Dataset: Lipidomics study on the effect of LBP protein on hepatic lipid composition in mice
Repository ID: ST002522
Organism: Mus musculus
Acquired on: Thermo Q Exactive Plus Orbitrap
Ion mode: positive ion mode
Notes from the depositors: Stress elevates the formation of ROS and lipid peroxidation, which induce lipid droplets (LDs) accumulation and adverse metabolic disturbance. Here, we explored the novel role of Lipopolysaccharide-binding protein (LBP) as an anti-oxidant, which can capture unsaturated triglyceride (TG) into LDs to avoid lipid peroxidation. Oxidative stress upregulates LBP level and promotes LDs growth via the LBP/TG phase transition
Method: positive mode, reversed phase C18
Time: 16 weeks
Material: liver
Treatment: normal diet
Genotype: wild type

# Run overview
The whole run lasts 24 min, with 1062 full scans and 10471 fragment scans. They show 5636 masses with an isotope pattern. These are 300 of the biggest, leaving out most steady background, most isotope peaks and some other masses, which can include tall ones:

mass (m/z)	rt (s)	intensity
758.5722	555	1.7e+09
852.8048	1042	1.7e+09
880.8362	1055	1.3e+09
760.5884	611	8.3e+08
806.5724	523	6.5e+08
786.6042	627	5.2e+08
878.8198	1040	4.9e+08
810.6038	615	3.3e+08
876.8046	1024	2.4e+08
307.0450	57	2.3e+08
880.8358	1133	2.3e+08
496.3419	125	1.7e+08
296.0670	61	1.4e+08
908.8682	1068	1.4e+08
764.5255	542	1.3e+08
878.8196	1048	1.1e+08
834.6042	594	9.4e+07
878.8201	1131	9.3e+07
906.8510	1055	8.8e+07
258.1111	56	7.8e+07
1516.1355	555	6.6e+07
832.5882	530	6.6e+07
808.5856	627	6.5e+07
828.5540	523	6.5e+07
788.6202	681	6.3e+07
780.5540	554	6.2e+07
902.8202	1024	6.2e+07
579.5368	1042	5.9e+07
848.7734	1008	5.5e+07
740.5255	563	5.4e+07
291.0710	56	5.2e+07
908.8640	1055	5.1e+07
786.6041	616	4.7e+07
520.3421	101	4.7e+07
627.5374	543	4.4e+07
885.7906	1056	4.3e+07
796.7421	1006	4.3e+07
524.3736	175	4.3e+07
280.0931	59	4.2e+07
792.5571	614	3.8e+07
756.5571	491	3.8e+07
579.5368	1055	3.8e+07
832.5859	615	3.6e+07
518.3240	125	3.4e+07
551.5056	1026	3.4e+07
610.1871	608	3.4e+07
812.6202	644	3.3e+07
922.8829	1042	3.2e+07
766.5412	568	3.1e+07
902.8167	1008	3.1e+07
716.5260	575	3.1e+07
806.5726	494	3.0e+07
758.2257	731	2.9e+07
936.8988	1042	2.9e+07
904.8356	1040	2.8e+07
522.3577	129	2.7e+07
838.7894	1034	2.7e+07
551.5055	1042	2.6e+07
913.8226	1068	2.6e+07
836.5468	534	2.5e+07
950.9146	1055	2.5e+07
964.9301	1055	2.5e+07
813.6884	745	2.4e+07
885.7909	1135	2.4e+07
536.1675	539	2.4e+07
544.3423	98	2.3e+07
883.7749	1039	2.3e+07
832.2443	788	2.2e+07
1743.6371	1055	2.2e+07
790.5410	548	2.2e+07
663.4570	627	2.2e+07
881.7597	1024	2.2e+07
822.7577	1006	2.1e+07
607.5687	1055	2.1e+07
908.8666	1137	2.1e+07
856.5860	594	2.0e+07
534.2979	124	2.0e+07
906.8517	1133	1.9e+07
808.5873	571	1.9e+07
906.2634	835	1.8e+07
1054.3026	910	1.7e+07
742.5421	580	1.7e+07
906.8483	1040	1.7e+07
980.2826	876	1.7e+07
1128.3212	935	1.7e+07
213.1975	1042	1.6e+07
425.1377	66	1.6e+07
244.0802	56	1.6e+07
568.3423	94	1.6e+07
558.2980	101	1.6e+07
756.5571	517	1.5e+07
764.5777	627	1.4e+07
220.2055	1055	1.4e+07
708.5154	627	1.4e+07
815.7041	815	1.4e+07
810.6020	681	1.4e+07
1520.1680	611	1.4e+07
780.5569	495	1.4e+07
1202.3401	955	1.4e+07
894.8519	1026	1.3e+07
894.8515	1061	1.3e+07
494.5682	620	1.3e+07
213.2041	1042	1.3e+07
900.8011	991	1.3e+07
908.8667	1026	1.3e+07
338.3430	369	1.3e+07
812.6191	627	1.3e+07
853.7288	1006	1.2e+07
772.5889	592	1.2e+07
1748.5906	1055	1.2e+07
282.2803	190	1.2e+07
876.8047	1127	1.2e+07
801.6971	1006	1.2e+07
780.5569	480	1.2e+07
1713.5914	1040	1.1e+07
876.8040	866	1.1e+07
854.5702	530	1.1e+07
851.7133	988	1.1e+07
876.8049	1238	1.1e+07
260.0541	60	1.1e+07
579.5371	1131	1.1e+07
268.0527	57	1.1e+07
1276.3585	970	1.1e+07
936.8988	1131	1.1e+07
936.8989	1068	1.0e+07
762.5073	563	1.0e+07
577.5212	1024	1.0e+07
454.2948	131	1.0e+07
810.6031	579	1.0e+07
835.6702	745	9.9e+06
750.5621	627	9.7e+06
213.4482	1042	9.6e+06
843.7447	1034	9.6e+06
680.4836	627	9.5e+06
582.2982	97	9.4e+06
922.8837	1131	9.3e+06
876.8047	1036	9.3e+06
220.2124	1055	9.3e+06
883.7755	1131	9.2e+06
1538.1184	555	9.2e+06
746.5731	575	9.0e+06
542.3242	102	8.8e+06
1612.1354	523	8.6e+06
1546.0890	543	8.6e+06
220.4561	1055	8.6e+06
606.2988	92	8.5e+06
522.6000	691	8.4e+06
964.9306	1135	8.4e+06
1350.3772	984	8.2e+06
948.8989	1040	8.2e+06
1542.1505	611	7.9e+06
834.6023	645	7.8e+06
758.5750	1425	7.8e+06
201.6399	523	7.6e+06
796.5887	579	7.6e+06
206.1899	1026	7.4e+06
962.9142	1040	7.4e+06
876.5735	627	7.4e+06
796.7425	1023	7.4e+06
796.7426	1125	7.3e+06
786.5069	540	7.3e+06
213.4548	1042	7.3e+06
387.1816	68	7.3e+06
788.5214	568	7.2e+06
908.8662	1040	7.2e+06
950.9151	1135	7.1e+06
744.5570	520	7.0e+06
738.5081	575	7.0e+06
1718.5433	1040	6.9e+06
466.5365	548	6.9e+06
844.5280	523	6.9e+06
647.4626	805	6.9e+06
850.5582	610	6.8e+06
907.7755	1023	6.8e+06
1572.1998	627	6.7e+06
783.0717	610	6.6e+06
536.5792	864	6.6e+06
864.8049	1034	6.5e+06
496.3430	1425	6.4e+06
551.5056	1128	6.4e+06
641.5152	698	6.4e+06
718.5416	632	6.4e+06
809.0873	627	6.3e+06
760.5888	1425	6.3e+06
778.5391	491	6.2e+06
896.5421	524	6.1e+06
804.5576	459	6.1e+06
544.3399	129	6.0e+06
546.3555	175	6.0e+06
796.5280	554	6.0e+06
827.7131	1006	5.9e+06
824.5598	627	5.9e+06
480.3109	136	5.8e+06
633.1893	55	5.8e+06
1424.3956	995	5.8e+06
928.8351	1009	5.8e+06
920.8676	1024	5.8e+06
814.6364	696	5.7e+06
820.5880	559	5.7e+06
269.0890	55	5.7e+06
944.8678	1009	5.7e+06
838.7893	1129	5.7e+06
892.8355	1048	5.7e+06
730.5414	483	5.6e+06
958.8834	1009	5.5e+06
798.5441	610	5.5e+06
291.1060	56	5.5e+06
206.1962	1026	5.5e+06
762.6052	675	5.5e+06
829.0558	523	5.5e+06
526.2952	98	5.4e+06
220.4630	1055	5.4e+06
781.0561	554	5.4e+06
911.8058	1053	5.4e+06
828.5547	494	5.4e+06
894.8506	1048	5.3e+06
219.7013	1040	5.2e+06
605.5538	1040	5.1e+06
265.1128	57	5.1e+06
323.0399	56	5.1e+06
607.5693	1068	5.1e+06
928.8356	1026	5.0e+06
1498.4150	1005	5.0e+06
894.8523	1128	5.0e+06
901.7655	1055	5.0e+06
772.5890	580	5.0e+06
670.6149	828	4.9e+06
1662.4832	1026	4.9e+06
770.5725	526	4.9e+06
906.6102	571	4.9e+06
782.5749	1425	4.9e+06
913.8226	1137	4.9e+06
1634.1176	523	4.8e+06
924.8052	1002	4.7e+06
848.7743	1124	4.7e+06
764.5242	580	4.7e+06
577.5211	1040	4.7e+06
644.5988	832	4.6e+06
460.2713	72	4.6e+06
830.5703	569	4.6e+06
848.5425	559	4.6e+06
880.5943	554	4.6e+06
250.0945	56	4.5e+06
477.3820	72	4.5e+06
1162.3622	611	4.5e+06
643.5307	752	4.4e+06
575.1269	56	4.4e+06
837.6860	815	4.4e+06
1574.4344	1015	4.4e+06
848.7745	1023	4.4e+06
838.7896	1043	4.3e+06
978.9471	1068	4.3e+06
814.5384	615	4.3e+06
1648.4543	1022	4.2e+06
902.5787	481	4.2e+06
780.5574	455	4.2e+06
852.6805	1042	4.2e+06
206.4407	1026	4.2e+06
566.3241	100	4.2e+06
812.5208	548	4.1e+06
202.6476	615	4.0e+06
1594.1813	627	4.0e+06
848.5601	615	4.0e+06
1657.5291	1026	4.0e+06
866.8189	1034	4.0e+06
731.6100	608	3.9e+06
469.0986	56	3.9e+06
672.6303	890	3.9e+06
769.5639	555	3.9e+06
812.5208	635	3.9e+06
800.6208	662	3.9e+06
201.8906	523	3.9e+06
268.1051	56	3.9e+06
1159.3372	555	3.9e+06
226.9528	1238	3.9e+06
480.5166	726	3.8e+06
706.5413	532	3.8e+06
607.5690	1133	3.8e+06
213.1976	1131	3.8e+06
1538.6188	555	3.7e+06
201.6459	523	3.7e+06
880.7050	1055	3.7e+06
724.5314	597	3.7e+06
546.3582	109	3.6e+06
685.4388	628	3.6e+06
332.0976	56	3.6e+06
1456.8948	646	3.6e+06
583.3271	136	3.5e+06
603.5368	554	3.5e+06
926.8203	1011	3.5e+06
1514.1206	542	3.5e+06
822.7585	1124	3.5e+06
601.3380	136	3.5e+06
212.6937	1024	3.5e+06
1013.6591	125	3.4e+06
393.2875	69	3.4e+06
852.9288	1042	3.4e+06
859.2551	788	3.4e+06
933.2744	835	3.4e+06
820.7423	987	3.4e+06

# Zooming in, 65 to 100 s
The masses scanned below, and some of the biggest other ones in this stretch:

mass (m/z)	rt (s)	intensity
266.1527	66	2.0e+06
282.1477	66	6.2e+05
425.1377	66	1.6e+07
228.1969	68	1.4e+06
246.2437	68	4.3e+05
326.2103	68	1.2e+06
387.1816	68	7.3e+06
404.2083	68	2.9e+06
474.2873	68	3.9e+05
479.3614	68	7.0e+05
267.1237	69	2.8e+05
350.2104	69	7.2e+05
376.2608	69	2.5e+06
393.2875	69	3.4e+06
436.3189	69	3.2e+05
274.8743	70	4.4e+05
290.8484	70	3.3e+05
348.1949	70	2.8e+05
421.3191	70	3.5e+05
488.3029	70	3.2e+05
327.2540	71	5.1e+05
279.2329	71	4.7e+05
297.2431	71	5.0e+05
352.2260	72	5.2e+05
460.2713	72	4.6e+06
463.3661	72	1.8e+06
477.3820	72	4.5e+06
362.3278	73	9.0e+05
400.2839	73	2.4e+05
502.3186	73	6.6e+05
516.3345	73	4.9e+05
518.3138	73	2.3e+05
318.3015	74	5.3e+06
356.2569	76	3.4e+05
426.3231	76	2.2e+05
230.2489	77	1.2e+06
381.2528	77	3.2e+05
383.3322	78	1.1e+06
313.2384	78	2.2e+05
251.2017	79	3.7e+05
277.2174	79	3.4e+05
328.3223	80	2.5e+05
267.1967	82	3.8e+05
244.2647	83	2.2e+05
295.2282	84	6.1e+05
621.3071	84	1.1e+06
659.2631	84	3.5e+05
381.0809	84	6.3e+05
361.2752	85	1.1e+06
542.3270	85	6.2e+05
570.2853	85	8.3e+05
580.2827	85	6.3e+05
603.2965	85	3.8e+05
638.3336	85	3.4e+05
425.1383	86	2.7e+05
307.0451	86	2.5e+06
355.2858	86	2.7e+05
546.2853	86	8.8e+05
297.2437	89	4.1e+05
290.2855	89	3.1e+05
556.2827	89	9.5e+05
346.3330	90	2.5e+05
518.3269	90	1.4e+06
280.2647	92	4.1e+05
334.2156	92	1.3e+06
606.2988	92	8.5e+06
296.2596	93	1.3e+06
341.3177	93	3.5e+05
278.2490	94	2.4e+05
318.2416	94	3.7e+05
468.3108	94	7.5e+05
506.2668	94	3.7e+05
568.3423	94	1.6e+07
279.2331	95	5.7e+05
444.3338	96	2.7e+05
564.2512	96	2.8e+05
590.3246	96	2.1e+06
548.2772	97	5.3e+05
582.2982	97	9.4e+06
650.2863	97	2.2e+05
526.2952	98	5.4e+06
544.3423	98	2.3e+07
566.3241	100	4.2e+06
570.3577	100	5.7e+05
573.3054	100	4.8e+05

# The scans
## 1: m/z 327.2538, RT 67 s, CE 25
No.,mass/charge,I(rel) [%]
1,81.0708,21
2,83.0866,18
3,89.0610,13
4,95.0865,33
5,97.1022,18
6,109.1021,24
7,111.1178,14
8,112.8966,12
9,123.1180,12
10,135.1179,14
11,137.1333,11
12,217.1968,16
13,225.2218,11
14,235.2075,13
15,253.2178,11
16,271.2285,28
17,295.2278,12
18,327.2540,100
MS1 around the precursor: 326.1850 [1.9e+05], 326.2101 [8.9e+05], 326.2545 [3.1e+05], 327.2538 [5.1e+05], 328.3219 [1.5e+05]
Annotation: Ion formula C19H35O4+; adduct and structure open.
Peak assignments: m/z 327.2540 C19H35O4+ (precursor) | m/z 271.2285 C16H31O3+ (C3H4O lost) | m/z 253.2178 C16H29O2+ (C3H6O2 lost) | m/z 235.2075 C16H27O+ (C3H8O3 lost) | m/z 217.1968 C16H25+ | m/z 137.1333 C10H17+ | m/z 135.1179 C10H15+ | m/z 123.1180 C9H15+ | m/z 111.1178 C8H15+ | m/z 109.1021 C8H13+ | m/z 97.1022 C7H13+ | m/z 95.0865 C7H11+ | m/z 83.0866 C6H11+ | m/z 81.0708 C6H9+

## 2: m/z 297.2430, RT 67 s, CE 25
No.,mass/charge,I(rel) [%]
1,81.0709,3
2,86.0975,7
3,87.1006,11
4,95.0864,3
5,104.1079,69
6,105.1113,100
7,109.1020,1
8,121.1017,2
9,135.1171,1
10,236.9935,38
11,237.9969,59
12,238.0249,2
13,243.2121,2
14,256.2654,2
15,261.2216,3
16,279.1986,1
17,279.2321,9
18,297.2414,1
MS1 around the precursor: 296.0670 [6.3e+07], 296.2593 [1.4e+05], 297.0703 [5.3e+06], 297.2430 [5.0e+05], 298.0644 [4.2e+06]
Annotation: Best ion formula, uncertain: C18H33O3+. Much of the strong signal is not assigned to this ion. The spectrum may be mixed.

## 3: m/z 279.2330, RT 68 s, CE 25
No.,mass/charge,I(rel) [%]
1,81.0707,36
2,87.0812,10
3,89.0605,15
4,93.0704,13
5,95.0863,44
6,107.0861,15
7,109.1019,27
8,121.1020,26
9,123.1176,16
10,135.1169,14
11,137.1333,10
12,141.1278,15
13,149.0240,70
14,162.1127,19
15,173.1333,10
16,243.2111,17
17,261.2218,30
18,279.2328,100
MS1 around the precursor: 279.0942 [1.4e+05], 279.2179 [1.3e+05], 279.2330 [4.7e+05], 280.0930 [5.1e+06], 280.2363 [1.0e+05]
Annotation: Ion formula C18H31O2+; adduct and structure open.
Peak assignments: m/z 279.2328 C18H31O2+ (precursor) | m/z 141.1278 C9H17O+ | m/z 137.1333 C10H17+ | m/z 123.1176 C9H15+ | m/z 121.1020 C9H13+ | m/z 109.1019 C8H13+ | m/z 107.0861 C8H11+ | m/z 95.0863 C7H11+ | m/z 93.0704 C7H9+ | m/z 87.0812 C5H11O+ | m/z 81.0707 C6H9+

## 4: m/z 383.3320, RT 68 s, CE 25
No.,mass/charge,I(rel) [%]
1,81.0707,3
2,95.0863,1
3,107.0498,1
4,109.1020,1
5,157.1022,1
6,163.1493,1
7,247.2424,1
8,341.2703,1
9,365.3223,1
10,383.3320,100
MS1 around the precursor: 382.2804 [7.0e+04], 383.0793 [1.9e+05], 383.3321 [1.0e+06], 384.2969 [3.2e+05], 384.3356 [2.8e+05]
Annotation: Ion formula C27H43O+; adduct and structure open.
Peak assignments: m/z 383.3320 C27H43O+ (precursor) | m/z 365.3223 C27H41+ (H2O lost) | m/z 163.1493 C12H19+ | m/z 157.1022 C12H13+ | m/z 109.1020 C8H13+ | m/z 107.0498 C7H7O+ | m/z 95.0863 C7H11+ | m/z 81.0707 C6H9+

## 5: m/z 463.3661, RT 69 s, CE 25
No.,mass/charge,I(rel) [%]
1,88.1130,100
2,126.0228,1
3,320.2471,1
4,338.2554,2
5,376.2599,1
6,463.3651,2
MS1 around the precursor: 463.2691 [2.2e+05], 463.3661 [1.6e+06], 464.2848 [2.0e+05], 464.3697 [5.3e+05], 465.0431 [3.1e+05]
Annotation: Low-mass fragments fit 88.1130 C5H14N+. Candidate ion formulas, none certain: C26H47N4O3+ 0.44. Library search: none.

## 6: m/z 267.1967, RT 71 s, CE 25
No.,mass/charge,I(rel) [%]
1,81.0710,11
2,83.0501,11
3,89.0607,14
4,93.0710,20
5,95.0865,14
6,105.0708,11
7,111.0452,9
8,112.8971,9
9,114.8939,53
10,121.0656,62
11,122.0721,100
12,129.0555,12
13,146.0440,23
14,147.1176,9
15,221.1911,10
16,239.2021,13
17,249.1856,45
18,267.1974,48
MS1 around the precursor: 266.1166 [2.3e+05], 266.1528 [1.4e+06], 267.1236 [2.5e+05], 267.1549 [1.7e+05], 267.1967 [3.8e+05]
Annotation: Ion formula C16H27O3+; adduct and structure open. The spectrum may be mixed.

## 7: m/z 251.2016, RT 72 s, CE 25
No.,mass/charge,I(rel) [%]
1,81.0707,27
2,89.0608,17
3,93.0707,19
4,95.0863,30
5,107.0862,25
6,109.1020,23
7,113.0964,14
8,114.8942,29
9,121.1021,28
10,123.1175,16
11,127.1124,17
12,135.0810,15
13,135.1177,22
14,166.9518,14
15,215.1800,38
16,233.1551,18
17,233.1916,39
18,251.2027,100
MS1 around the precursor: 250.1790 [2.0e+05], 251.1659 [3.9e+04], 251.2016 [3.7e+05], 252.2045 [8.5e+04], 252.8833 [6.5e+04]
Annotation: Ion formula C16H27O2+; adduct and structure open.
Peak assignments: m/z 251.2027 C16H27O2+ (precursor) | m/z 233.1916 C16H25O+ (H2O lost) | m/z 135.1177 C10H15+ | m/z 135.0810 C9H11O+ | m/z 127.1124 C8H15O+ | m/z 123.1175 C9H15+ | m/z 121.1021 C9H13+ | m/z 113.0964 C7H13O+ | m/z 109.1020 C8H13+ | m/z 107.0862 C8H11+ | m/z 95.0863 C7H11+ | m/z 93.0707 C7H9+ | m/z 81.0707 C6H9+

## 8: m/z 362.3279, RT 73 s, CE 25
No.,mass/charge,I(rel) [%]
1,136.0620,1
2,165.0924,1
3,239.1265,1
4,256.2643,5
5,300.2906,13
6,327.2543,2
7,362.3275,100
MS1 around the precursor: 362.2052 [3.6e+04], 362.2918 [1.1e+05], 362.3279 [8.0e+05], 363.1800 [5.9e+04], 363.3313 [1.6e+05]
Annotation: Ion formula C20H44NO4+; adduct and structure open. This scan alone may not settle the call.

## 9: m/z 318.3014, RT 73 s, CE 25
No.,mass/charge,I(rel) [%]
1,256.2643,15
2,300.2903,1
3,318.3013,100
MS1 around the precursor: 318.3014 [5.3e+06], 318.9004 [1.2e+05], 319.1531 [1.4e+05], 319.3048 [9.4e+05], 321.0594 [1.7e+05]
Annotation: Ion formula C18H40NO3+; adduct and structure open. This scan alone may not settle the call.

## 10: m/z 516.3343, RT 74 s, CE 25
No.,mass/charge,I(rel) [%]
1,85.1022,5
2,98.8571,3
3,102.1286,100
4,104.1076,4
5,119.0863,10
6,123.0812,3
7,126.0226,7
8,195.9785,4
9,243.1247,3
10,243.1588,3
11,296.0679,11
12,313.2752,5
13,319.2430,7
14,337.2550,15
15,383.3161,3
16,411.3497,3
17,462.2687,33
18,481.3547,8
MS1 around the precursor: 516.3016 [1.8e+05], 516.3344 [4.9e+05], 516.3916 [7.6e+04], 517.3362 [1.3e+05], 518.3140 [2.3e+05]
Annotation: Low-mass fragments fit 119.0863 C9H11+, 102.1286 C6H16N+, 85.1022 C6H13+. No confident formula. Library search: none.

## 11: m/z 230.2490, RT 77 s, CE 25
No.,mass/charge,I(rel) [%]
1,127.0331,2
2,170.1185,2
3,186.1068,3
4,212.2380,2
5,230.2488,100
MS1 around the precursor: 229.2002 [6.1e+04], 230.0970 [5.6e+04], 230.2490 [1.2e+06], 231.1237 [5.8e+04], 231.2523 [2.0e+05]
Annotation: Best ion formula, uncertain: C14H32NO+.

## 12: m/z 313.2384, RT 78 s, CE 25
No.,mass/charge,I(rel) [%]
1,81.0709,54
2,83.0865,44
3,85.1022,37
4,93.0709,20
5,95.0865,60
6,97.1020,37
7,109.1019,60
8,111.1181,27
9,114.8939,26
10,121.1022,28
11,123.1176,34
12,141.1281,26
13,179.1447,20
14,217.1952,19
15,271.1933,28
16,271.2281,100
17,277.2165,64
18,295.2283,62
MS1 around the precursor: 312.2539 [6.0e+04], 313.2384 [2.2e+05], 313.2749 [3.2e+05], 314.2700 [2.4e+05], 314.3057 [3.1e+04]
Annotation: Ion formula C18H33O4+; adduct and structure open. The spectrum may be mixed.
Peak assignments: m/z 295.2283 C18H31O3+ (H2O lost) | m/z 271.1933 C15H27O4+ (C3H6 lost) | m/z 179.1447 C12H19O+ | m/z 141.1281 C9H17O+ | m/z 123.1176 C9H15+ | m/z 121.1022 C9H13+ | m/z 111.1181 C8H15+ | m/z 109.1019 C8H13+ | m/z 97.1020 C7H13+ | m/z 95.0865 C7H11+ | m/z 93.0709 C7H9+ | m/z 85.1022 C6H13+ | m/z 83.0865 C6H11+ | m/z 81.0709 C6H9+

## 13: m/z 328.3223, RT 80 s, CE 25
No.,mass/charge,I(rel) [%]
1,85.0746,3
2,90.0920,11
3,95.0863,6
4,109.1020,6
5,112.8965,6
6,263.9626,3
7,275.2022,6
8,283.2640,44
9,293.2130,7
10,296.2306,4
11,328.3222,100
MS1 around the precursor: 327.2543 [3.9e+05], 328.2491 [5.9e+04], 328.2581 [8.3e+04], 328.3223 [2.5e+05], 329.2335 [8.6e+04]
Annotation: Ion formula C20H42NO2+; adduct and structure open. This ion alone may not settle the call.

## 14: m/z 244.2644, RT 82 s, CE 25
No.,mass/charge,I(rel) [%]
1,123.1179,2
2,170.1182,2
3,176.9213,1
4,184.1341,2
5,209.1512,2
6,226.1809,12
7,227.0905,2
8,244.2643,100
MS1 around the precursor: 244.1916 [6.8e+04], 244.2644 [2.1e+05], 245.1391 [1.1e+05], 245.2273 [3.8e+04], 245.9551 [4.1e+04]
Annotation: Best ion formula, uncertain: C15H34NO+.

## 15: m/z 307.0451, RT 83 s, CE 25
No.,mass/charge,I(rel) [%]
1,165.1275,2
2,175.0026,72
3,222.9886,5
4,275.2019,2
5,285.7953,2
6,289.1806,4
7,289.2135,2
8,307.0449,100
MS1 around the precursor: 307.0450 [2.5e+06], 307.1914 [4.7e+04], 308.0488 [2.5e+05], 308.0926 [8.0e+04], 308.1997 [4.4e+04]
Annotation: Mass differences fit C5H8O4 to 175.0026. Candidate ion formulas, none certain: C15H12FO4S+ 0.68. The first would be C15H11FO4S as [M+H]+. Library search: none.

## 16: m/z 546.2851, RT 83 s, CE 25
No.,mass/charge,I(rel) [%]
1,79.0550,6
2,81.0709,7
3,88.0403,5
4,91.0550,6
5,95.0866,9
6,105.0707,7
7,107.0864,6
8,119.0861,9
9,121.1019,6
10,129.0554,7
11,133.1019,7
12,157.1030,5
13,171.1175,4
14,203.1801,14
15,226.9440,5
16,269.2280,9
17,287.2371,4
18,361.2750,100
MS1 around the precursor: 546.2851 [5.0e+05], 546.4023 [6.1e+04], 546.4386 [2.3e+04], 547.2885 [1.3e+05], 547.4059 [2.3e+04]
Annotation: Ion formula C26H45NO9P+; adduct and structure open.

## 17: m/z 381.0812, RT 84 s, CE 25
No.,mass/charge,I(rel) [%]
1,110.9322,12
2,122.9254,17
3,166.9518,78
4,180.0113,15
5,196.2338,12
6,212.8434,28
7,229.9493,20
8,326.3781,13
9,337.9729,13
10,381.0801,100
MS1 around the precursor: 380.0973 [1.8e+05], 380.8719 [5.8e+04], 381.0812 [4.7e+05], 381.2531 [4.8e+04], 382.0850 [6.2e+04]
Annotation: Reads as inorganic or metal-containing ion.

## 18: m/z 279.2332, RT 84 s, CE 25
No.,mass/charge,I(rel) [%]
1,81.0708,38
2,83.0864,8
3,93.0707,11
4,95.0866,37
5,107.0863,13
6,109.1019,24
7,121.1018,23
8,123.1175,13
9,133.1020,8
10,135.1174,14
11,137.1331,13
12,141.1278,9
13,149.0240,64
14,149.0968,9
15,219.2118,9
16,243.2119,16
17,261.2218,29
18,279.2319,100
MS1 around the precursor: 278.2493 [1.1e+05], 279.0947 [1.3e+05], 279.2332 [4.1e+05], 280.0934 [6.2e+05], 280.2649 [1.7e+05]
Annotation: Ion formula C18H31O2+; adduct and structure open. Class: Fatty Acyls.
Peak assignments: m/z 279.2319 C18H31O2+ (precursor) | m/z 243.2119 C18H27+ (2 H2O lost) | m/z 219.2118 C16H27+ (C2H4O2 lost) | m/z 149.0968 C10H13O+ | m/z 141.1278 C9H17O+ | m/z 137.1331 C10H17+ | m/z 135.1174 C10H15+ | m/z 133.1020 C10H13+ | m/z 123.1175 C9H15+ | m/z 121.1018 C9H13+ | m/z 109.1019 C8H13+ | m/z 107.0863 C8H11+ | m/z 95.0866 C7H11+ | m/z 93.0707 C7H9+ | m/z 83.0864 C6H11+ | m/z 81.0708 C6H9+

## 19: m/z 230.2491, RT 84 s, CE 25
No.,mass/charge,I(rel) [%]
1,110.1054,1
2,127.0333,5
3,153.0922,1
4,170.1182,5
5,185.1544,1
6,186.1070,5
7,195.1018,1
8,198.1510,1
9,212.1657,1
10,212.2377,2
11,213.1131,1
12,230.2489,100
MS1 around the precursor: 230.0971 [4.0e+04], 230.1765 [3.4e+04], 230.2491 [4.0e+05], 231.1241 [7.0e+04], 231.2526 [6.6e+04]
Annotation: Best ion formula, uncertain: C14H32NO+.

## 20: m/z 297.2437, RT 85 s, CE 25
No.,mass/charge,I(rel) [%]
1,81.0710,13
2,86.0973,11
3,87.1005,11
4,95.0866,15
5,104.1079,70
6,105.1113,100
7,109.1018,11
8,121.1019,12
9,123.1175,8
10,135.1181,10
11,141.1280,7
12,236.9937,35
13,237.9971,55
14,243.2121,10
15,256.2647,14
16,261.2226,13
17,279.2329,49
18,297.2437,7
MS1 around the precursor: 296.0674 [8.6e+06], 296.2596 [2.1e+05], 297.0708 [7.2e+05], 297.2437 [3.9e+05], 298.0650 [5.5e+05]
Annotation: Low-mass fragments fit 135.1181 C10H15+, 123.1175 C9H15+, 121.1019 C9H13+, 109.1018 C8H13+, 104.1079 C5H14NO+, 95.0866 C7H11+, 86.0973 C5H12N+, 81.0710 C6H9+. Commonly read as 104.1079 (choline), though other structures fit. No confident formula. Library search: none. The spectrum may be mixed.

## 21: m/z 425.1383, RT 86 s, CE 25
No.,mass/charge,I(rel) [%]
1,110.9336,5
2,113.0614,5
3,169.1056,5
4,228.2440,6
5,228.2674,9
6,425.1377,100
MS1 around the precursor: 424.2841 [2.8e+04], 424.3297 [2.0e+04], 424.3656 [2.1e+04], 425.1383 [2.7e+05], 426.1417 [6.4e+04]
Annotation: Best ion formula, uncertain: C22H26KO6+. This ion alone may not settle the call.

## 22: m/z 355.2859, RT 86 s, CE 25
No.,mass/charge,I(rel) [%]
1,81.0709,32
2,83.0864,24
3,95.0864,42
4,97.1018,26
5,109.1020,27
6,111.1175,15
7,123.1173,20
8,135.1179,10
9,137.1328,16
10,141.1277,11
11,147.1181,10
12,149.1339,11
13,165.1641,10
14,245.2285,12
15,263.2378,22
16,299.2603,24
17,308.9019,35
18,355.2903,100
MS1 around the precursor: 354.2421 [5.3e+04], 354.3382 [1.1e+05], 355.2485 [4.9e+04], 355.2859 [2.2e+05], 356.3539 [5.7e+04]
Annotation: Low-mass fragments fit 149.1339 C11H17+, 147.1181 C11H15+, 135.1179 C10H15+, 111.1175 C8H15+, 109.1020 C8H13+, 97.1018 C7H13+, 95.0864 C7H11+, 83.0864 C6H11+, 81.0709 C6H9+. No confident formula. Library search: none.

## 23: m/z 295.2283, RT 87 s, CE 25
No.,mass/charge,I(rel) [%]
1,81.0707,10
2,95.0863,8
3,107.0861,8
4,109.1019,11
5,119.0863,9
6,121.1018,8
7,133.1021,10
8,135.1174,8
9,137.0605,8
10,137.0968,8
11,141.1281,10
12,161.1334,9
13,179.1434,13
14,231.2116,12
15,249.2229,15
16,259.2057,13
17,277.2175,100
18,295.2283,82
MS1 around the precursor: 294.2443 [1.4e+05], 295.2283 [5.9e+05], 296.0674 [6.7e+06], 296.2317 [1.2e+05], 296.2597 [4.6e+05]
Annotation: Ion C18H31O3+, likely [M+H]+ of C18H30O3; structure open.

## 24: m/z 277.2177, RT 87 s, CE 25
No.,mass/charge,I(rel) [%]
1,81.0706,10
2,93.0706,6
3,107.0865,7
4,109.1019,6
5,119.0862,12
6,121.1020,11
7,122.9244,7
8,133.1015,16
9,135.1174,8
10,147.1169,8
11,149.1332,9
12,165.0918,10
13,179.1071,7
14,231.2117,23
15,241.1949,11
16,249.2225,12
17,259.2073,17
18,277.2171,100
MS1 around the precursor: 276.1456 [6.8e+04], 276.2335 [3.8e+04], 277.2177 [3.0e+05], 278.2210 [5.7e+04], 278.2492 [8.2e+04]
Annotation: Ion formula C18H29O2+; adduct and structure open.
Peak assignments: m/z 277.2171 C18H29O2+ (precursor) | m/z 259.2073 C18H27O+ (H2O lost) | m/z 249.2225 C17H29O+ (CO lost) | m/z 165.0918 C10H13O2+ | m/z 149.1332 C11H17+ | m/z 135.1174 C10H15+ | m/z 133.1015 C10H13+ | m/z 121.1020 C9H13+ | m/z 119.0862 C9H11+ | m/z 109.1019 C8H13+ | m/z 107.0865 C8H11+ | m/z 93.0706 C7H9+ | m/z 81.0706 C6H9+

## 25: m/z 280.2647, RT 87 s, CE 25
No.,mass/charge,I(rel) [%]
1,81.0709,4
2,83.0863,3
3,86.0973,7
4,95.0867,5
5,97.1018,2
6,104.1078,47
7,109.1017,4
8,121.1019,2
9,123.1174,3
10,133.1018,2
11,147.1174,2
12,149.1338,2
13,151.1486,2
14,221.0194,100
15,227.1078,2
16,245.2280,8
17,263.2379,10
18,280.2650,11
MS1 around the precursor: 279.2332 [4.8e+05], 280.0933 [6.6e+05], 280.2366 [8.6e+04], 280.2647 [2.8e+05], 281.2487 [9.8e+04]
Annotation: Best ion formula, uncertain: C18H34NO+. The spectrum may be mixed.

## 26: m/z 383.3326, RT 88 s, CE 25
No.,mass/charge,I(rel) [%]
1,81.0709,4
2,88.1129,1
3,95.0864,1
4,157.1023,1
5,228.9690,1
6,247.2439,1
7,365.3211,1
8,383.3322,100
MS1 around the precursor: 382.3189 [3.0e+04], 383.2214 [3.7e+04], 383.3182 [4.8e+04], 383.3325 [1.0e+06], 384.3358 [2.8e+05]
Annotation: Ion C27H43O+, likely [M+H]+ of C27H42O; structure open.
Peak assignments: m/z 383.3322 C27H43O+ (precursor) | m/z 247.2439 C18H31+ | m/z 157.1023 C12H13+ | m/z 95.0864 C7H11+ | m/z 81.0709 C6H9+
Possible structures (probability): 3,5-cholestadien-7-one, CC(C)CCCC(C)C1CCC2C3C(=O)C=C4C=CCCC4(C)C3CCC12C as [M+H]+ (0.51) | CC(C)CCCC(C)C1CCC2C3=CC=C4CC(=O)CCC4(C)C3CCC21C as [M+H]+ (0.13) | 7-Oxocholesterol, CC(C)CCCC(C)C1CCC2C3C(=O)C=C4CC(O)CCC4(C)C3CCC12C as [M+H-H2O]+ (0.04) | CC(C)CCCC(C)C1CCC2C3C(C=O)=C4C=CCCC4(C)C3CCC12C as [M+H]+ (0.04) | other (0.28)

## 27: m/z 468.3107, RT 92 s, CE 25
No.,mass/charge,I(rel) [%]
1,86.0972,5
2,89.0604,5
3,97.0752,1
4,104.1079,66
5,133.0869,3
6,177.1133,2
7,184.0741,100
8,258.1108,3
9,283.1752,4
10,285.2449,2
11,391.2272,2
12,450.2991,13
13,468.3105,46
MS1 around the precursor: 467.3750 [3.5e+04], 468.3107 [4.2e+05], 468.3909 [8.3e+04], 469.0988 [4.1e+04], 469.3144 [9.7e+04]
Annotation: Fragments are those of a lysophosphatidylcholine. Mass fits LPC 14:0, C22H46NO7P, as [M+H]+.
Peak assignments: m/z 468.3105 C22H47NO7P+ (precursor) | m/z 184.0741 C5H15NO4P+ | m/z 104.1079 C5H14NO+ | m/z 89.0604 C4H9O2+ | m/z 86.0972 C5H12N+

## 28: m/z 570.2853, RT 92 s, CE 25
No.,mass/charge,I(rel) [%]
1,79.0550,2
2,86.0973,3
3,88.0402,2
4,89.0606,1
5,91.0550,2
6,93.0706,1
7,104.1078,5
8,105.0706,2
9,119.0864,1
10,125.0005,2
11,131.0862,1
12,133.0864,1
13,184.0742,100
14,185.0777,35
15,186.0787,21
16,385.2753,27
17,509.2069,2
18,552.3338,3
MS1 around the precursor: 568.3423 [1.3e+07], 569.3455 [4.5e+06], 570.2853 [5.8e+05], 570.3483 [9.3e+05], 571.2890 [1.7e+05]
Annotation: Tentatively the lipid LPS 22:6 (C28H44NO9P, [M+H]+). This scan alone may not settle the call. The spectrum may be mixed.
Peak assignments: m/z 184.0742 C5H15NO4P+ | m/z 104.1078 C5H14NO+

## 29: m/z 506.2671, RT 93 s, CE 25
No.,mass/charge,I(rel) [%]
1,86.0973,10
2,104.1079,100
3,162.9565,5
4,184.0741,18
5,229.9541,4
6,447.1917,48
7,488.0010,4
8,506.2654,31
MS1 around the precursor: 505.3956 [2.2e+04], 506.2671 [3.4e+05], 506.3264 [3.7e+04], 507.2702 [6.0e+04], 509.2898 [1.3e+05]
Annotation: Appears at about the same time as scan 27, and together they fit one molecule, C22H46NO7P, as [M+H]+ there and [M+K]+ here. Tentatively the lipid LPC 14:0 (C22H46NO7P, [M+K]+).
Peak assignments: m/z 506.2654 C22H46KNO7P+ (precursor) | m/z 162.9565 C2H5KO4P+ | m/z 104.1079 C5H14NO+ | m/z 86.0973 C5H12N+

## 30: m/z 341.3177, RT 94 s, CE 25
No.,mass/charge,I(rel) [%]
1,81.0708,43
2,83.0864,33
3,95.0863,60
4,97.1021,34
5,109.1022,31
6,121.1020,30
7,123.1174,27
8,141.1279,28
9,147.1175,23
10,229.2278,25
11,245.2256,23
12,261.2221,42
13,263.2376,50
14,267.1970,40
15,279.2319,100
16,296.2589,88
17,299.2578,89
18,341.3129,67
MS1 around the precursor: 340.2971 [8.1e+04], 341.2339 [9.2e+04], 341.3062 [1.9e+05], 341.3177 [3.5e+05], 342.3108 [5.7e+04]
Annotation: Low-mass fragments fit 123.1174 C9H15+, 121.1020 C9H13+, 109.1022 C8H13+, 97.1021 C7H13+, 95.0863 C7H11+, 83.0864 C6H11+, 81.0708 C6H9+. No confident formula. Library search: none.

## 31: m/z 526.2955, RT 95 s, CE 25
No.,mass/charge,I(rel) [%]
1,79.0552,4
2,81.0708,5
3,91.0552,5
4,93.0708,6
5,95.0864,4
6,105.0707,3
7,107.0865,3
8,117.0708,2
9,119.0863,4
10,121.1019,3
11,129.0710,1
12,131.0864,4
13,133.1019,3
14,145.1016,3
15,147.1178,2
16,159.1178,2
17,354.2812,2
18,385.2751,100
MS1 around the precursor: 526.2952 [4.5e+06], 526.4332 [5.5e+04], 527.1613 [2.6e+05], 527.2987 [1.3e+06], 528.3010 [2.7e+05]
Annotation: Fragments are those of a lysophosphatidylethanolamine. Mass fits LPE 22:6, C27H44NO7P, as [M+H]+. The chain is known only by its carbons and double bonds.
Peak assignments: m/z 119.0863 C9H11+ | m/z 95.0864 C7H11+ | m/z 93.0708 C7H9+ | m/z 91.0552 C7H7+ | m/z 81.0708 C6H9+ | m/z 79.0552 C6H7+

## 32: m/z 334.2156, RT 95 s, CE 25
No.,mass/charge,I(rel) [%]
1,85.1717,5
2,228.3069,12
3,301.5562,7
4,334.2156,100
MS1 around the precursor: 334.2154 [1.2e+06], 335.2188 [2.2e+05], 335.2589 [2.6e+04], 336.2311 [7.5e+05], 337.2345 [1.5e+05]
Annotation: Ion formula C18H33KNO2+; adduct and structure open. This ion alone may not settle the call.

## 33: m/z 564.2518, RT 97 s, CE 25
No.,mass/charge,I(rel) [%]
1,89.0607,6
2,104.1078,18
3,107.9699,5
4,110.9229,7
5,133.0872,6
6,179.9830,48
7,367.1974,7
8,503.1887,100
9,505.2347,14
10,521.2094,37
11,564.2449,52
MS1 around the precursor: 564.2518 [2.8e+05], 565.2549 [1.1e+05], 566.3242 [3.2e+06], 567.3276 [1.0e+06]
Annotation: Elutes with scan 31, and the two masses fit one molecule, C27H44NO7P, as [M+H]+ there and [M+K]+ here. Going by this scan only: Low-mass fragments fit 133.0872 C6H13O3+, 104.1078 C5H14NO+, 89.0607 C4H9O2+. Commonly read as 104.1078 (choline), though other structures fit. No confident formula. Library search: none.

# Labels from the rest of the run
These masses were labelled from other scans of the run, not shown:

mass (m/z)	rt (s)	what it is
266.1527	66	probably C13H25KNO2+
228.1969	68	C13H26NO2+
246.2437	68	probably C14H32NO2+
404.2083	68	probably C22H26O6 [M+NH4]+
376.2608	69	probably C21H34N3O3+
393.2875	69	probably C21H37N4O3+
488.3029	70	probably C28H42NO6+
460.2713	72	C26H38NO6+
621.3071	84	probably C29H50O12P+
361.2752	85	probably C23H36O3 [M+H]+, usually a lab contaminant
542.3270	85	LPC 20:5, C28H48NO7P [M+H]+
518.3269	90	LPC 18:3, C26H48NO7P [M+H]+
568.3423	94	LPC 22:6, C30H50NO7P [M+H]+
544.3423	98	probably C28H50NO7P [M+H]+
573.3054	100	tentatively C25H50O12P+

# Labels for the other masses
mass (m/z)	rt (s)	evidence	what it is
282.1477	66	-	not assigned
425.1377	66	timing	probably [M+K]+ of the molecule that gives 404.2083 (C22H26O6)
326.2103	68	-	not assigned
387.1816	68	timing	probably [M+H]+ of the molecule that gives 404.2083 (C22H26O6)
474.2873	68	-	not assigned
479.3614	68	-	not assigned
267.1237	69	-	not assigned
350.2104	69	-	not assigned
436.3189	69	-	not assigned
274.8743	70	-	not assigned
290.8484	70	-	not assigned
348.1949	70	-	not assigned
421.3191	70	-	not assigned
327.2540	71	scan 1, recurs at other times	C19H35O4+ (perhaps background, or a peak's tail)
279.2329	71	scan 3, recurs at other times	C18H31O2+ (perhaps background, or a peak's tail)
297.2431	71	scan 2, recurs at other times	tentatively C18H33O3+ (the spectrum may be mixed) (perhaps background, or a peak's tail)
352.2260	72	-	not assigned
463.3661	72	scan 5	not assigned
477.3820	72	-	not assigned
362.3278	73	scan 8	probably C20H44NO4+
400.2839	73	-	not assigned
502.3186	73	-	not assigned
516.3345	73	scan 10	not assigned
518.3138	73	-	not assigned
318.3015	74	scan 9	probably C18H40NO3+
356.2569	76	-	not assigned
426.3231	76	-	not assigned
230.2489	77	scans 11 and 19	tentatively C14H32NO+
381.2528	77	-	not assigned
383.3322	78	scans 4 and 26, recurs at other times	probably C27H42O [M+H]+ (perhaps background, or a peak's tail)
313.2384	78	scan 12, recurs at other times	C18H33O4+ (the spectrum may be mixed) (perhaps background, or a peak's tail)
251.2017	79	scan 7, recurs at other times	C16H27O2+ (perhaps background, or a peak's tail)
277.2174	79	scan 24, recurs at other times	C18H29O2+ (perhaps background, or a peak's tail)
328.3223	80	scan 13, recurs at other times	probably C20H42NO2+ (perhaps background, or a peak's tail)
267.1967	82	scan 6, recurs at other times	probably C16H27O3+ (the spectrum may be mixed) (perhaps background, or a peak's tail)
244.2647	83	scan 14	tentatively C15H34NO+
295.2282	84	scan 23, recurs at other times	probably C18H30O3 [M+H]+ (perhaps background, or a peak's tail)
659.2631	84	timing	probably [M+K]+ of the molecule that gives 621.3071 (C29H49O12P)
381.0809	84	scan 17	probably an inorganic or metal-containing ion
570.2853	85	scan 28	tentatively LPS 22:6, C28H44NO9P [M+H]+ (the spectrum may be mixed)
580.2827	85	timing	probably [M+K]+ of the molecule that gives 542.3270 (LPC 20:5)
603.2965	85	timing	probably [M+H-H2O]+ of the molecule that gives 621.3071 (C29H49O12P)
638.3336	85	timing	probably [M+NH4]+ of the molecule that gives 621.3071 (C29H49O12P)
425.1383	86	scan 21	tentatively C22H26KO6+
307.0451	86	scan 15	not assigned
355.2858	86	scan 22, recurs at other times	not assigned (perhaps background, or a peak's tail)
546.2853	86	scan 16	probably C26H45NO9P+
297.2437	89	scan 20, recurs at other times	not assigned (perhaps background, or a peak's tail)
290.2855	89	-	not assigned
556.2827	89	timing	probably [M+K]+ of the molecule that gives 518.3269 (LPC 18:3)
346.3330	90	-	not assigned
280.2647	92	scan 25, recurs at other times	tentatively C18H34NO+ (the spectrum may be mixed) (perhaps background, or a peak's tail)
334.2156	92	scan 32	probably C18H33KNO2+, which with 296.2596 and 318.2416 fits [M+K]+ of C18H33NO2
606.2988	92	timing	probably [M+K]+ of the molecule that gives 568.3423 (LPC 22:6)
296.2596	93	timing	probably [M+H]+ of the molecule that gives 334.2156 (C18H33NO2)
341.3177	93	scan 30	not assigned
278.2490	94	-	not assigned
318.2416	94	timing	probably [M+Na]+ of the molecule that gives 334.2156 (C18H33NO2)
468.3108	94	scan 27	LPC 14:0, C22H46NO7P [M+H]+
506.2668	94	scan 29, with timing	probably [M+K]+ of the molecule that gives 468.3108 (LPC 14:0)
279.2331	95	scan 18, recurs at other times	C18H31O2+ (perhaps background, or a peak's tail)
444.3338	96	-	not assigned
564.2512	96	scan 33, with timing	probably [M+K]+ of the molecule that gives 526.2952 (LPE 22:6)
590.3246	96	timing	probably [M+Na]+ of the molecule that gives 568.3423 (LPC 22:6)
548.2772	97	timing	probably [M+Na]+ of the molecule that gives 526.2952 (LPE 22:6)
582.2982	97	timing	probably [M+K]+ of the molecule that gives 544.3423 (C28H50NO7P)
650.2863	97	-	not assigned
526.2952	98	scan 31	LPE 22:6, C27H44NO7P [M+H]+
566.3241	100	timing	probably [M+Na]+ of the molecule that gives 544.3423 (C28H50NO7P)
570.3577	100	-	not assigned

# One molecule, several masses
- At 68 s, 3 masses probably come from one molecule, C22H26O6: 404.2083 [M+NH4]+, 387.1816 [M+H]+ and 425.1377 [M+K]+.
- At 84 s, 4 masses probably come from one molecule, C29H49O12P: 621.3071 [M+H]+, 638.3336 [M+NH4]+, 659.2631 [M+K]+ and 603.2965 [M+H-H2O]+.
- At 85 s, 2 masses probably come from one molecule, LPC 20:5 (C28H48NO7P): 542.3270 [M+H]+ and 580.2827 [M+K]+.
- At 90 s, 2 masses probably come from one molecule, LPC 18:3 (C26H48NO7P): 518.3269 [M+H]+ and 556.2827 [M+K]+.
- At 92 s, 3 masses probably come from one molecule, C18H33NO2: 334.2156 [M+K]+, 296.2596 [M+H]+ and 318.2416 [M+Na]+.
- At 94 s, 2 masses probably come from one molecule, LPC 14:0 (C22H46NO7P): 468.3108 [M+H]+ and 506.2668 [M+K]+.
- At 94 s, 3 masses probably come from one molecule, LPC 22:6 (C30H50NO7P): 568.3423 [M+H]+, 590.3246 [M+Na]+ and 606.2988 [M+K]+.
- At 98 s, 3 masses probably come from one molecule, LPE 22:6 (C27H44NO7P): 526.2952 [M+H]+, 548.2772 [M+Na]+ and 564.2512 [M+K]+.
- At 98 s, 3 masses probably come from one molecule, C28H50NO7P: 544.3423 [M+H]+, 566.3241 [M+Na]+ and 582.2982 [M+K]+.